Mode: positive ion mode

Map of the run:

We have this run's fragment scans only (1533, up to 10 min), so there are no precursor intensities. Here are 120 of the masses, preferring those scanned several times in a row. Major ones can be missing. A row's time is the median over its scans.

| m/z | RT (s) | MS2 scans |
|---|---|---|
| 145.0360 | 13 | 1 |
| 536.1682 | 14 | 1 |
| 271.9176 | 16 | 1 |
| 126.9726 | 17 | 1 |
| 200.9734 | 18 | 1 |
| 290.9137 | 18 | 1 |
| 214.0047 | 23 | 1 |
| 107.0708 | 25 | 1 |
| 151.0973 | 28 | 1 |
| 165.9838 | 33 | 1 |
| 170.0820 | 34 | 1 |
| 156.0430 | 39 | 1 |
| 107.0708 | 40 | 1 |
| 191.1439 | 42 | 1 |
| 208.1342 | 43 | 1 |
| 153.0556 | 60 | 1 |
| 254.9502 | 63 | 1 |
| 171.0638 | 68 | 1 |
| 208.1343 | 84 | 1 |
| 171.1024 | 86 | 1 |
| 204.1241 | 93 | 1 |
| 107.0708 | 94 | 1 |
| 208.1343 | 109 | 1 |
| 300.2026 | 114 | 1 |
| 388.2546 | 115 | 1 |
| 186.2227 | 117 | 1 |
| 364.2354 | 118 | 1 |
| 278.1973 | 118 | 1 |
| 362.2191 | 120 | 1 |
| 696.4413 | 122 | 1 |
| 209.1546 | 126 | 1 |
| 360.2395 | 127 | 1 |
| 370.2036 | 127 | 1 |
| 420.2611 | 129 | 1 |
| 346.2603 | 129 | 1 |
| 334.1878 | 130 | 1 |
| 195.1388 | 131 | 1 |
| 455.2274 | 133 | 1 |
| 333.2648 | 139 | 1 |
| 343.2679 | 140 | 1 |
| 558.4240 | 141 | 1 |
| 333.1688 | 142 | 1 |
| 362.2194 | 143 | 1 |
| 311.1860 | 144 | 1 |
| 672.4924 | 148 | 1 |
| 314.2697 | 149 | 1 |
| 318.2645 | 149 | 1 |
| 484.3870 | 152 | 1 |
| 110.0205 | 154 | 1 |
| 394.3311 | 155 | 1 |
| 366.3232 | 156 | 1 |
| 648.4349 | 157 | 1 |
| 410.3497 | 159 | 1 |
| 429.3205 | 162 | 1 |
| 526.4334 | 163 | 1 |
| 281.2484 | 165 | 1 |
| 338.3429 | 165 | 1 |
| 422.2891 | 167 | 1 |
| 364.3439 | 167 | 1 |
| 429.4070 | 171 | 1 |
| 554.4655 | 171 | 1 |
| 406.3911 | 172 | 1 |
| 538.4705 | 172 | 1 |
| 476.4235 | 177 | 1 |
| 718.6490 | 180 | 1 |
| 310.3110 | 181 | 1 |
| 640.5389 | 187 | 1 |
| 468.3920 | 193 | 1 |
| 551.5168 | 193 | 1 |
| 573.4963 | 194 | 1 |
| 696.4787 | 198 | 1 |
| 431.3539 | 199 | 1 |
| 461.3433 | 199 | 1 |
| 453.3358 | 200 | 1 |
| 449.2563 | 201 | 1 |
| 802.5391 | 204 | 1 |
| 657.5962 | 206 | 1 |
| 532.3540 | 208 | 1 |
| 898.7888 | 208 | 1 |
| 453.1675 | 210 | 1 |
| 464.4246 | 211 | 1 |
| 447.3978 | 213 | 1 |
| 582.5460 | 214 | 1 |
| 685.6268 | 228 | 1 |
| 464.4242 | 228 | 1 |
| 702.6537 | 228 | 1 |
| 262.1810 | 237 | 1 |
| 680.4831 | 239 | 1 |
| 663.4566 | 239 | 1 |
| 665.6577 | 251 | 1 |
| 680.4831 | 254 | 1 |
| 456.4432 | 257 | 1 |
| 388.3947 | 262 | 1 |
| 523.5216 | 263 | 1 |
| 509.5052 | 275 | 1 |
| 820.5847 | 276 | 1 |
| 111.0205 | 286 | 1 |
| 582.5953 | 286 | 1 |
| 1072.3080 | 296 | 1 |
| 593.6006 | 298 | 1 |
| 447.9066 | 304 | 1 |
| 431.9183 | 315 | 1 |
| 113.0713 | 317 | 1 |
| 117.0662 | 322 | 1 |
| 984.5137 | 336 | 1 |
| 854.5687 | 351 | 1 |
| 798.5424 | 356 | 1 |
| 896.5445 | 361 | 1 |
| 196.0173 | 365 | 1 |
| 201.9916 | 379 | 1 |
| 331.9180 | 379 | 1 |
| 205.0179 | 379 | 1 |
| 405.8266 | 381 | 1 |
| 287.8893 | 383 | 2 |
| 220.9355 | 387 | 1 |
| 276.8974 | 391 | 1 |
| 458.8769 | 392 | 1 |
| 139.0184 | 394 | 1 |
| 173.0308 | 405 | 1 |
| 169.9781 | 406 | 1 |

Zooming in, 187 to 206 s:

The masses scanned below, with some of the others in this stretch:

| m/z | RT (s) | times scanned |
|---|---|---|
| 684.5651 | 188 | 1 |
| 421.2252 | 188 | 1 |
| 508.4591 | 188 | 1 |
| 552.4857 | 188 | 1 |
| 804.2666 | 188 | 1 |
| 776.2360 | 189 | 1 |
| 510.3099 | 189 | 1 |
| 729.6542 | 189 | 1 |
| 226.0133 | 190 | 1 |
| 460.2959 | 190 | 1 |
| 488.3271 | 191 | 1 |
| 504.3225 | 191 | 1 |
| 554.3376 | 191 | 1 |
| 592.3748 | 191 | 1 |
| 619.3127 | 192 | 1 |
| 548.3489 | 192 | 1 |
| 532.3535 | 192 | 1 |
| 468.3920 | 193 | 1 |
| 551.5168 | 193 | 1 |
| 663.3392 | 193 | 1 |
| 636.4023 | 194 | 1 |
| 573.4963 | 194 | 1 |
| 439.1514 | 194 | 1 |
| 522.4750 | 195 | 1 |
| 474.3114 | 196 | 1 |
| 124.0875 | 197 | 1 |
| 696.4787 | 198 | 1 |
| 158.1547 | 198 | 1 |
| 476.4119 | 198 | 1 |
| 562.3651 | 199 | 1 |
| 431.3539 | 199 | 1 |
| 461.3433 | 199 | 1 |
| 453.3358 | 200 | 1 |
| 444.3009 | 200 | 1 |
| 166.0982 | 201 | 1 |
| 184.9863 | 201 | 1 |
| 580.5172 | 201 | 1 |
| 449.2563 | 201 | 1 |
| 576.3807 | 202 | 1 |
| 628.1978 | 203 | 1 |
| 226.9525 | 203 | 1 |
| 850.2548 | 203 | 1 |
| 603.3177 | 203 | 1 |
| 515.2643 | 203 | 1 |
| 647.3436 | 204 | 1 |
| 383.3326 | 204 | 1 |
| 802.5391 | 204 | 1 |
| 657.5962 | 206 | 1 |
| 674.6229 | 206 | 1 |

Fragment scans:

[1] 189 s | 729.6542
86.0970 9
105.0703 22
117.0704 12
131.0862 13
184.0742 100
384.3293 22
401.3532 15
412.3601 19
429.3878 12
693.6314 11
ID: Neutral losses: 2 H2O to 693.6314. Fragments with one fitting formula: 131.0862 C10H11+, 117.0704 C9H9+, 105.0703 C8H9+, 86.0970 C5H12N+.

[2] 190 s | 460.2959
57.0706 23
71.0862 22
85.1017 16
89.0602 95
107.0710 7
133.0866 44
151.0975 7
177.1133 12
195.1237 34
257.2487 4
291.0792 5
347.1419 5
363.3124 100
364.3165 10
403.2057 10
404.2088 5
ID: [M+NH4]+ of C20H42O8S; probably CCCCCCCCCCCCOCCOCCOCCOCCOS(=O)(=O)O or a near isomer. Estimated probability 0.74.
Peak assignments: 363.3124 = C20H43O5+ loss of H3NO3S; 257.2487 = C16H33O2+; 195.1237 = C8H19O5+; 177.1133 = C8H17O4+; 151.0975 = C6H15O4+; 133.0866 = C6H13O3+; 107.0710 = C4H11O3+; 89.0602 = C4H9O2+; 85.1017 = C6H13+; 71.0862 = C5H11+; 57.0706 = C4H9+

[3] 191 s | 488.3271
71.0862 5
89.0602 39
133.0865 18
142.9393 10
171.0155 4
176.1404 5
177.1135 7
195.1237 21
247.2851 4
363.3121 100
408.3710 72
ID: Neutral losses: SO3 to 408.3710. Fragments with one fitting formula: 133.0865 C6H13O3+, 89.0602 C4H9O2+.

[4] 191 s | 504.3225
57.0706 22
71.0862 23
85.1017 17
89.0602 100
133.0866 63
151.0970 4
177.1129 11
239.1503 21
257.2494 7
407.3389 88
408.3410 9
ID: [M+NH4]+ of C22H46O9S; probably C12-alkyl-5-ethoxy-sulfate, CCCCCCCCCCCCOCCOCCOCCOCCOCCOS(=O)(=O)O or a near isomer. Estimated probability 0.73. Class: Organic sulfuric acids and derivatives.
Peak assignments: 407.3389 = C22H47O6+ loss of H3NO3S; 257.2494 = C16H33O2+; 239.1503 = C10H23O6+; 177.1129 = C8H17O4+; 151.0970 = C6H15O4+; 133.0866 = C6H13O3+; 89.0602 = C4H9O2+; 85.1017 = C6H13+; 71.0862 = C5H11+; 57.0706 = C4H9+

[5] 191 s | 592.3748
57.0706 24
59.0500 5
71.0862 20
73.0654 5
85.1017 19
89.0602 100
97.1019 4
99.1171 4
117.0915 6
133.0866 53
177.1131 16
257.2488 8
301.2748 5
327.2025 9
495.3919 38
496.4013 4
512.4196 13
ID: Tentatively CCCCCCCCCCCCOCCOCCOCCOCCOCCOCCOCCOS(=O)(=O)O or a related isomer (C26H54O11S, [M+NH4]+). Estimated probability 0.56. Class: Organic sulfuric acids and derivatives.
Peak assignments: 495.3919 = C26H55O8+ loss of H3NO3S; 327.2025 = C14H31O8+; 301.2748 = C18H37O3+; 257.2488 = C16H33O2+; 177.1131 = C8H17O4+; 133.0866 = C6H13O3+; 117.0915 = C6H13O2+; 99.1171 = C7H15+; 97.1019 = C7H13+; 89.0602 = C4H9O2+; 85.1017 = C6H13+; 73.0654 = C4H9O+; 71.0862 = C5H11+; 59.0500 = C3H7O+; 57.0706 = C4H9+

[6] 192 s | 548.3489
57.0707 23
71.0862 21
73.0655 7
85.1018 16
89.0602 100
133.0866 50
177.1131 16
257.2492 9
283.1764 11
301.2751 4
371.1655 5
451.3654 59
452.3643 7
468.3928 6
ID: Tentatively CCCCCCCCCCCCOCCOCCOCCOCCOCCOCCOS(=O)(=O)O or a related isomer (C24H50O10S, [M+NH4]+). Estimated probability 0.59. Class: Organic sulfuric acids and derivatives.
Peak assignments: 451.3654 = C24H51O7+ loss of H3NO3S; 301.2751 = C18H37O3+; 283.1764 = C12H27O7+; 257.2492 = C16H33O2+; 177.1131 = C8H17O4+; 133.0866 = C6H13O3+; 89.0602 = C4H9O2+; 85.1018 = C6H13+; 73.0655 = C4H9O+; 71.0862 = C5H11+; 57.0707 = C4H9+

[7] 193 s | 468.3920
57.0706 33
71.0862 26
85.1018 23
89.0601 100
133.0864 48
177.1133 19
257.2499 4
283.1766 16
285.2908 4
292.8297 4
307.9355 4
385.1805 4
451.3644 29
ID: Tentatively Hexaethylene glycol monododecyl ether, CCCCCCCCCCCCOCCOCCOCCOCCOCCOCCO or a related isomer (C24H50O7, [M+NH4]+). Estimated probability 0.53.
Chance of each structure for C24H50O7 [M+NH4]+: 0.34 Hexaethylene glycol monododecyl ether, CCCCCCCCCCCCOCCOCCOCCOCCOCCOCCO; 0.66 something else
Peak assignments: 451.3644 = C24H51O7+ loss of NH3; 283.1766 = C12H27O7+; 257.2499 = C16H33O2+; 85.1018 = C6H13+; 71.0862 = C5H11+; 57.0706 = C4H9+

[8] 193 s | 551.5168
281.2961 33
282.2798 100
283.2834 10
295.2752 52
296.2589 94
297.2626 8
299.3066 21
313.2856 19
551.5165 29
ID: Best ion formula, uncertain: C34H67N2O3+. Estimated probability 0.84.
Peak assignments: 551.5165 = precursor; 313.2856 = C18H37N2O2+; 299.3066 = C18H39N2O+; 296.2589 = C18H34NO2+; 295.2752 = C18H35N2O+; 282.2798 = C18H36NO+; 281.2961 = C18H37N2+

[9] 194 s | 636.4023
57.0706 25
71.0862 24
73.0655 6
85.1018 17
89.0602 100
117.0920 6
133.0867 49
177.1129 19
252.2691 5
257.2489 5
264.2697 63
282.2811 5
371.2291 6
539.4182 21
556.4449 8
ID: Best ion formula, uncertain: C28H62NO12S+. Estimated probability 0.82.
Peak assignments: 539.4182 = C28H59O9+ loss of H3NO3S; 371.2291 = C16H35O9+; 282.2811 = C18H36NO+; 264.2697 = C18H34N+; 257.2489 = C16H33O2+; 252.2691 = C17H34N+; 177.1129 = C8H17O4+; 133.0867 = C6H13O3+; 117.0920 = C6H13O2+; 89.0602 = C4H9O2+; 85.1018 = C6H13+; 73.0655 = C4H9O+; 71.0862 = C5H11+; 57.0706 = C4H9+

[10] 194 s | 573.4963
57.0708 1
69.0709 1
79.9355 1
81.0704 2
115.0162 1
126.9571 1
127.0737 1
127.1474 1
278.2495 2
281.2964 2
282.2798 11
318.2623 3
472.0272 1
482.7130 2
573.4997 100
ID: Best ion formula, uncertain: C34H66N2NaO3+. Another ion of the same compound would help confirm this. Estimated probability 0.77.
Peak assignments: 573.4997 = precursor; 282.2798 = C18H36NO+; 281.2964 = C18H37N2+; 278.2495 = C18H32NO+; 127.0737 = C5H12NaO2+; 81.0704 = C6H9+; 69.0709 = C5H9+; 57.0708 = C4H9+

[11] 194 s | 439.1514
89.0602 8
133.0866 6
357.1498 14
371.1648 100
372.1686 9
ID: Fragments with one fitting formula: 133.0866 C6H13O3+, 89.0602 C4H9O2+.

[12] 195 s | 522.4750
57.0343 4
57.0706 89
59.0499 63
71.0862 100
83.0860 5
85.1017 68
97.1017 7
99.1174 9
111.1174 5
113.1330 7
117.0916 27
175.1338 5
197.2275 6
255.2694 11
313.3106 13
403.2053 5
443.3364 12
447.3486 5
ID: C29H64NO6+; most likely C29H60O6 as [M+NH4]+. No structure assigned. Estimated probability 0.95. Class: Organooxygen compounds.
Chance of each structure for C29H60O6 [M+NH4]+: 0.15 CCCCCCCCCCCCCCOCC(C)OCC(C)OCC(C)OCC(C)OCC(C)O (in silico); 0.85 something else
Peak assignments: 255.2694 = C17H35O+; 197.2275 = C14H29+; 175.1338 = C9H19O3+; 117.0916 = C6H13O2+; 113.1330 = C8H17+; 111.1174 = C8H15+; 99.1174 = C7H15+; 97.1017 = C7H13+; 85.1017 = C6H13+; 83.0860 = C6H11+; 71.0862 = C5H11+; 59.0499 = C3H7O+; 57.0706 = C4H9+; 57.0343 = C3H5O+

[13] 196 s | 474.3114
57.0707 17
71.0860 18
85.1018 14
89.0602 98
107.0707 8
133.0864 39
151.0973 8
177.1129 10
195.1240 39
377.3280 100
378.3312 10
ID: Tentatively CCCCCCCCCCCCCOCCOCCOCCOCCOS(=O)(=O)O or a related isomer (C21H44O8S, [M+NH4]+). Estimated probability 0.62.
Peak assignments: 377.3280 = C21H45O5+ loss of H3NO3S; 195.1240 = C8H19O5+; 177.1129 = C8H17O4+; 151.0973 = C6H15O4+; 133.0864 = C6H13O3+; 107.0707 = C4H11O3+; 89.0602 = C4H9O2+; 85.1018 = C6H13+; 71.0860 = C5H11+; 57.0707 = C4H9+

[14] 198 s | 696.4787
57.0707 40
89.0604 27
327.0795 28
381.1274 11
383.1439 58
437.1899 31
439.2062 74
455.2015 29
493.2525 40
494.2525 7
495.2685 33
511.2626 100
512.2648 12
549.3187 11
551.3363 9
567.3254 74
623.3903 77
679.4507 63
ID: Best ion formula, uncertain: C42H67NO5P+. Estimated probability 0.62.
Peak assignments: 679.4507 = C42H64O5P+ loss of NH3; 623.3903 = C38H56O5P+ loss of C4H11N; 567.3254 = C34H48O5P+; 511.2626 = C30H40O5P+; 495.2685 = C30H40O4P+; 455.2015 = C26H32O5P+; 439.2062 = C26H32O4P+; 383.1439 = C22H24O4P+; 381.1274 = C22H22O4P+; 327.0795 = C18H16O4P+; 57.0707 = C4H9+

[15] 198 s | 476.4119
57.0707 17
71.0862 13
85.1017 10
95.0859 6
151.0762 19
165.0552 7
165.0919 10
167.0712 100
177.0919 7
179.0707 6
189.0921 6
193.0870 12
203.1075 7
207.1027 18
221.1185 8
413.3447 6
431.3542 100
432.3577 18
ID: Candidate ion formulas, none certain: C30H54NO3+, score 0.90. The first would be C30H53NO3 as [M+H]+. If C30H54NO3+: peaks explained: 431.3542 C28H47O3+, 413.3447 C28H45O2+, 221.1185 C13H17O3+, 207.1027 C12H15O3+, 203.1075 C13H15O2+, 193.0870 C11H13O3+, 189.0921 C12H13O2+, 179.0707 C10H11O3+, 177.0919 C11H13O2+, 167.0712 C9H11O3+, 165.0919 C10H13O2+, 165.0552 C9H9O3+, 151.0762 C9H11O2+, 95.0859 C7H11+, 85.1017 C6H13+, 71.0862 C5H11+, 57.0707 C4H9+. Neutral losses: C2H7N to 431.3542.

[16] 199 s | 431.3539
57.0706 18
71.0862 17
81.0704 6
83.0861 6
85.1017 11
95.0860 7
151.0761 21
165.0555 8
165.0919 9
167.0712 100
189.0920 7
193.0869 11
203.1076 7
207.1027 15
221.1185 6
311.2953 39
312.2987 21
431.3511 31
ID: Best ion formula, uncertain: C28H47O3+. Estimated probability 0.81.
Peak assignments: 431.3511 = precursor; 311.2953 = C20H39O2+; 221.1185 = C13H17O3+; 207.1027 = C12H15O3+; 203.1076 = C13H15O2+; 193.0869 = C11H13O3+; 189.0920 = C12H13O2+; 167.0712 = C9H11O3+; 165.0919 = C10H13O2+; 165.0555 = C9H9O3+; 151.0761 = C9H11O2+; 95.0860 = C7H11+; 85.1017 = C6H13+; 83.0861 = C6H11+; 81.0704 = C6H9+; 71.0862 = C5H11+; 57.0706 = C4H9+

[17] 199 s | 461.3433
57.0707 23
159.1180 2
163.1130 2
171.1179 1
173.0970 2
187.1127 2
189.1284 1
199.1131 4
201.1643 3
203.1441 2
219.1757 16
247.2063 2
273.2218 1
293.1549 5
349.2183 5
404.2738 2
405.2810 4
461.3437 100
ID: Best ion formula, uncertain: C32H45O2+. Estimated probability 0.63.
Chance of each structure for C32H44O2 [M+H]+: 0.37 CC(C)(C)C1=CC(=CC=CC=C2C=C(C(C)(C)C)C(=O)C(C(C)(C)C)=C2)C=C(C(C)(C)C)C1=O; 0.63 something else
Peak assignments: 461.3437 = precursor; 405.2810 = C28H37O2+ loss of C4H8; 349.2183 = C24H29O2+; 293.1549 = C20H21O2+; 273.2218 = C19H29O+; 247.2063 = C17H27O+; 219.1757 = C15H23O+; 203.1441 = C14H19O+; 201.1643 = C15H21+; 199.1131 = C14H15O+; 189.1284 = C13H17O+; 187.1127 = C13H15O+; 173.0970 = C12H13O+; 171.1179 = C13H15+; 163.1130 = C11H15O+; 159.1180 = C12H15+; 57.0707 = C4H9+

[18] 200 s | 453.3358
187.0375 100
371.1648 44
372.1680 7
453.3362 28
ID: C28H46NaO3+; most likely C28H46O3 as [M+Na]+. No structure assigned. Another ion of the same compound would help confirm this. Estimated probability 0.70.
Peak assignments: 453.3362 = precursor; 187.0375 = C9H8NaO3+

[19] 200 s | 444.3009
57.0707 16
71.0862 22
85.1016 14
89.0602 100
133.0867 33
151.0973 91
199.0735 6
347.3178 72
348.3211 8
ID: [M+NH4]+ of C20H42O7S; probably 2-[2-(2-tetradecoxyethoxy)ethoxy]ethyl hydrogen sulfate, CCCCCCCCCCCCCCOCCOCCOCCOS(=O)(=O)O or a near isomer. Estimated probability 0.71. Class: Organic sulfuric acids and derivatives.
Peak assignments: 347.3178 = C20H43O4+ loss of H3NO3S; 151.0973 = C6H15O4+; 133.0867 = C6H13O3+; 89.0602 = C4H9O2+; 85.1016 = C6H13+; 71.0862 = C5H11+; 57.0707 = C4H9+

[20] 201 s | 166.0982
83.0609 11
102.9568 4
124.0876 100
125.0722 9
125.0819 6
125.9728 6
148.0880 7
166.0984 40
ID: C8H12N3O+; most likely C8H11N3O as [M+H]+. No structure assigned. Estimated probability 0.88.
Chance of each structure for C8H11N3O [M+H]+: 0.09 N-(2,5-dimethylpyrimidin-4-yl)acetamide, CC(=O)Nc1nc(C)ncc1C (in silico); 0.04 CC(=O)Nc1cnc(C)nc1C (in silico); 0.04 CC(=O)Nc1nc(C)cnc1C (in silico); 0.83 something else
Peak assignments: 166.0984 = precursor; 148.0880 = C8H10N3+ loss of H2O; 125.0722 = C6H9N2O+ loss of C2H3N; 124.0876 = C6H10N3+ loss of C2H2O; 83.0609 = C4H7N2+ loss of C4H5NO

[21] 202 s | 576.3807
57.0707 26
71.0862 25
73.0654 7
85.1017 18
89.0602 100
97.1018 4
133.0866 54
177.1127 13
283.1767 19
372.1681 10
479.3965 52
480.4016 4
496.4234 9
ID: Tentatively CCCCCCCCCCCCCCOCCOCCOCCOCCOCCOCCOS(=O)(=O)O or a related isomer (C26H54O10S, [M+NH4]+). Estimated probability 0.58.
Peak assignments: 479.3965 = C26H55O7+ loss of H3NO3S; 283.1767 = C12H27O7+; 177.1127 = C8H17O4+; 133.0866 = C6H13O3+; 97.1018 = C7H13+; 89.0602 = C4H9O2+; 85.1017 = C6H13+; 73.0654 = C4H9O+; 71.0862 = C5H11+; 57.0707 = C4H9+

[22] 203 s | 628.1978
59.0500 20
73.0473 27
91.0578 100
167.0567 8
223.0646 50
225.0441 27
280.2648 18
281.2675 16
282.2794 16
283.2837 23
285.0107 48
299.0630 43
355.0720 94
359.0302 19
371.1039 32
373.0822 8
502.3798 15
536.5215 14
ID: Likely siloxane background ion. Estimated probability 0.95.

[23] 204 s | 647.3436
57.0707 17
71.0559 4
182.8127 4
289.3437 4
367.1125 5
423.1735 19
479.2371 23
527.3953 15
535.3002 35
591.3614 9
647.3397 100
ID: Best ion formula, uncertain: C31H47N6O9+. Another ion of the same compound would help confirm this.

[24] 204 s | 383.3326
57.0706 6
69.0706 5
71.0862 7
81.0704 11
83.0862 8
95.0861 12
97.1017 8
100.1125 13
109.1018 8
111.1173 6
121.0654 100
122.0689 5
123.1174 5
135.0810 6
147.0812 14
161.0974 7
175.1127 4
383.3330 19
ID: Best ion formula, uncertain: C27H43O+. This spectrum alone may not be enough to confirm it. Estimated probability 0.79.
Chance of each structure for C27H42O [M+H]+: 0.23 3,5-cholestadien-7-one, CC(C)CCCC(C)C1CCC2C3C(=O)C=C4C=CCCC4(C)C3CCC12C; 0.07 CC(C)CCCC(C)C1CCC2C3C=CC4CC(=O)C=CC4(C)C3CCC12C; 0.70 something else
Peak assignments: 383.3330 = precursor; 175.1127 = C12H15O+; 161.0974 = C11H13O+; 147.0812 = C10H11O+; 135.0810 = C9H11O+; 123.1174 = C9H15+; 121.0654 = C8H9O+; 111.1173 = C8H15+; 109.1018 = C8H13+; 97.1017 = C7H13+; 95.0861 = C7H11+; 83.0862 = C6H11+; 81.0704 = C6H9+; 71.0862 = C5H11+; 69.0706 = C5H9+; 57.0706 = C4H9+

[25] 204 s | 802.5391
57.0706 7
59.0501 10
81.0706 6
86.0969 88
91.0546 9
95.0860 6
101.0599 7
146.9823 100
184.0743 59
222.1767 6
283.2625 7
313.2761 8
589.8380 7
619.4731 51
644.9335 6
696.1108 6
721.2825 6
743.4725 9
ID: C44H78NNaO8P+; most likely C44H78NO8P as [M+Na]+. No structure assigned. Estimated probability 0.87.
Peak assignments: 313.2761 = C19H37O3+; 146.9823 = C2H5NaO4P+; 101.0599 = C5H9O2+; 95.0860 = C7H11+; 91.0546 = C7H7+; 86.0969 = C5H12N+; 81.0706 = C6H9+; 59.0501 = C3H7O+; 57.0706 = C4H9+

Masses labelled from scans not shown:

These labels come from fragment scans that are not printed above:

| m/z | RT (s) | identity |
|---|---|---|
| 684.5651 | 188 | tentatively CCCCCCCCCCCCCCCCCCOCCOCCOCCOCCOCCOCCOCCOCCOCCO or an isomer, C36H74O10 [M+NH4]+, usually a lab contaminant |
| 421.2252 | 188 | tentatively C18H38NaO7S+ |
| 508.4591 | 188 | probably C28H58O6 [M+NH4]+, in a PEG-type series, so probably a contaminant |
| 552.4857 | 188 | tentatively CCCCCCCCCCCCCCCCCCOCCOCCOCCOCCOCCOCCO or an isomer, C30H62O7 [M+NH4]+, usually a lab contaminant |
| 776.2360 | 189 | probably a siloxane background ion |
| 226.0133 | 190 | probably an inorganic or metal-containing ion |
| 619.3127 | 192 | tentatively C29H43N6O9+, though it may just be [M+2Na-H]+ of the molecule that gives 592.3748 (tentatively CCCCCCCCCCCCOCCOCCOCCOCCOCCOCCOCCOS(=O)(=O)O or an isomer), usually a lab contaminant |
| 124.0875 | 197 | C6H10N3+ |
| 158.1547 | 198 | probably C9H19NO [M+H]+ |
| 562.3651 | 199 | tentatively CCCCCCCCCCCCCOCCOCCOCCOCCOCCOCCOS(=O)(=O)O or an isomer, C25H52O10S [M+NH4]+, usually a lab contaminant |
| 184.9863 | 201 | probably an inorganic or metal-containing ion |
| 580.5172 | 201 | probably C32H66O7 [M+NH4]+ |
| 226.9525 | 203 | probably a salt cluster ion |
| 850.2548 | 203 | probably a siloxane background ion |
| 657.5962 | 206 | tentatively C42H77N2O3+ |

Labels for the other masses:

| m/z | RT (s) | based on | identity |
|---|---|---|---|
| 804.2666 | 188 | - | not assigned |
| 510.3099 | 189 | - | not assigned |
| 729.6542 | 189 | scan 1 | not assigned |
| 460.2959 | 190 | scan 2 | likely CCCCCCCCCCCCOCCOCCOCCOCCOS(=O)(=O)O or an isomer, C20H42O8S [M+NH4]+, usually a lab contaminant |
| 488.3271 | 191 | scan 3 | not assigned |
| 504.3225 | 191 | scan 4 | likely C12-alkyl-5-ethoxy-sulfate or an isomer, C22H46O9S [M+NH4]+, usually a lab contaminant |
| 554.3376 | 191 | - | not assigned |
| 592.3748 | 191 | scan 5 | tentatively CCCCCCCCCCCCOCCOCCOCCOCCOCCOCCOCCOS(=O)(=O)O or an isomer, C26H54O11S [M+NH4]+, usually a lab contaminant |
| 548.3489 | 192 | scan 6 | tentatively CCCCCCCCCCCCOCCOCCOCCOCCOCCOCCOS(=O)(=O)O or an isomer, C24H50O10S [M+NH4]+, usually a lab contaminant |
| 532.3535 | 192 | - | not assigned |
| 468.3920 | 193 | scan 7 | tentatively Hexaethylene glycol monododecyl ether or an isomer, C24H50O7 [M+NH4]+, usually a lab contaminant |
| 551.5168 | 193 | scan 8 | tentatively C34H67N2O3+ |
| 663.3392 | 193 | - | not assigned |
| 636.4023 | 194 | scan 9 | tentatively C28H62NO12S+, in a PEG-type series, so probably a contaminant |
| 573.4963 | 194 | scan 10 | tentatively C34H66N2NaO3+ |
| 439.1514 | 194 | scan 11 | not assigned |
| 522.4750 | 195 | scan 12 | probably C29H60O6 [M+NH4]+ |
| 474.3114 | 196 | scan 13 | tentatively CCCCCCCCCCCCCOCCOCCOCCOCCOS(=O)(=O)O or an isomer, C21H44O8S [M+NH4]+, usually a lab contaminant |
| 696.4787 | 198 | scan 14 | tentatively C42H67NO5P+ |
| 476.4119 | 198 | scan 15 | not assigned |
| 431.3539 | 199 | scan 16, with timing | probably [M+H]+ of the molecule that gives 453.3358 (C28H46O3) |
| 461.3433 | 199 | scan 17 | tentatively C32H45O2+ |
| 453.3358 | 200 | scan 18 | probably C28H46O3 [M+Na]+ |
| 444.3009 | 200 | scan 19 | likely 2-[2-(2-tetradecoxyethoxy)ethoxy]ethyl hydrogen sulfate or an isomer, C20H42O7S [M+NH4]+, usually a lab contaminant |
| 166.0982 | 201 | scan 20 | probably C8H11N3O [M+H]+ |
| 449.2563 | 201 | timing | probably [M+Na]+ of the molecule that gives 444.3009 (C20H42O7S), usually a lab contaminant |
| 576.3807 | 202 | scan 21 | tentatively CCCCCCCCCCCCCCOCCOCCOCCOCCOCCOCCOS(=O)(=O)O or an isomer, C26H54O10S [M+NH4]+, usually a lab contaminant |
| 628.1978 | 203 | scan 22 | probably a siloxane background ion |
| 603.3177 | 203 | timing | probably [M+2Na-H]+ of the molecule that gives 576.3807 (tentatively CCCCCCCCCCCCCCOCCOCCOCCOCCOCCOCCOS(=O)(=O)O or an isomer), usually a lab contaminant |
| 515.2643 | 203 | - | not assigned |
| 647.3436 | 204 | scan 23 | tentatively C31H47N6O9+ |
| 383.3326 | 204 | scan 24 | tentatively C27H43O+ |
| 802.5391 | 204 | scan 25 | probably C44H78NO8P [M+Na]+ |
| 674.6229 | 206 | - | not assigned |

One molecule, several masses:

- At 200 s, 2 masses probably come from one molecule, C28H46O3: 453.3358 [M+Na]+ and 431.3539 [M+H]+.
- At 200 s, 2 masses probably come from one molecule, likely 2-[2-(2-tetradecoxyethoxy)ethoxy]ethyl hydrogen sulfate or an isomer (C20H42O7S), usually a lab contaminant: 444.3009 [M+NH4]+ and 449.2563 [M+Na]+.
- At 202 s, 2 masses probably come from one molecule, tentatively CCCCCCCCCCCCCCOCCOCCOCCOCCOCCOCCOS(=O)(=O)O or an isomer (C26H54O10S), usually a lab contaminant: 576.3807 [M+NH4]+ and 603.3177 [M+2Na-H]+.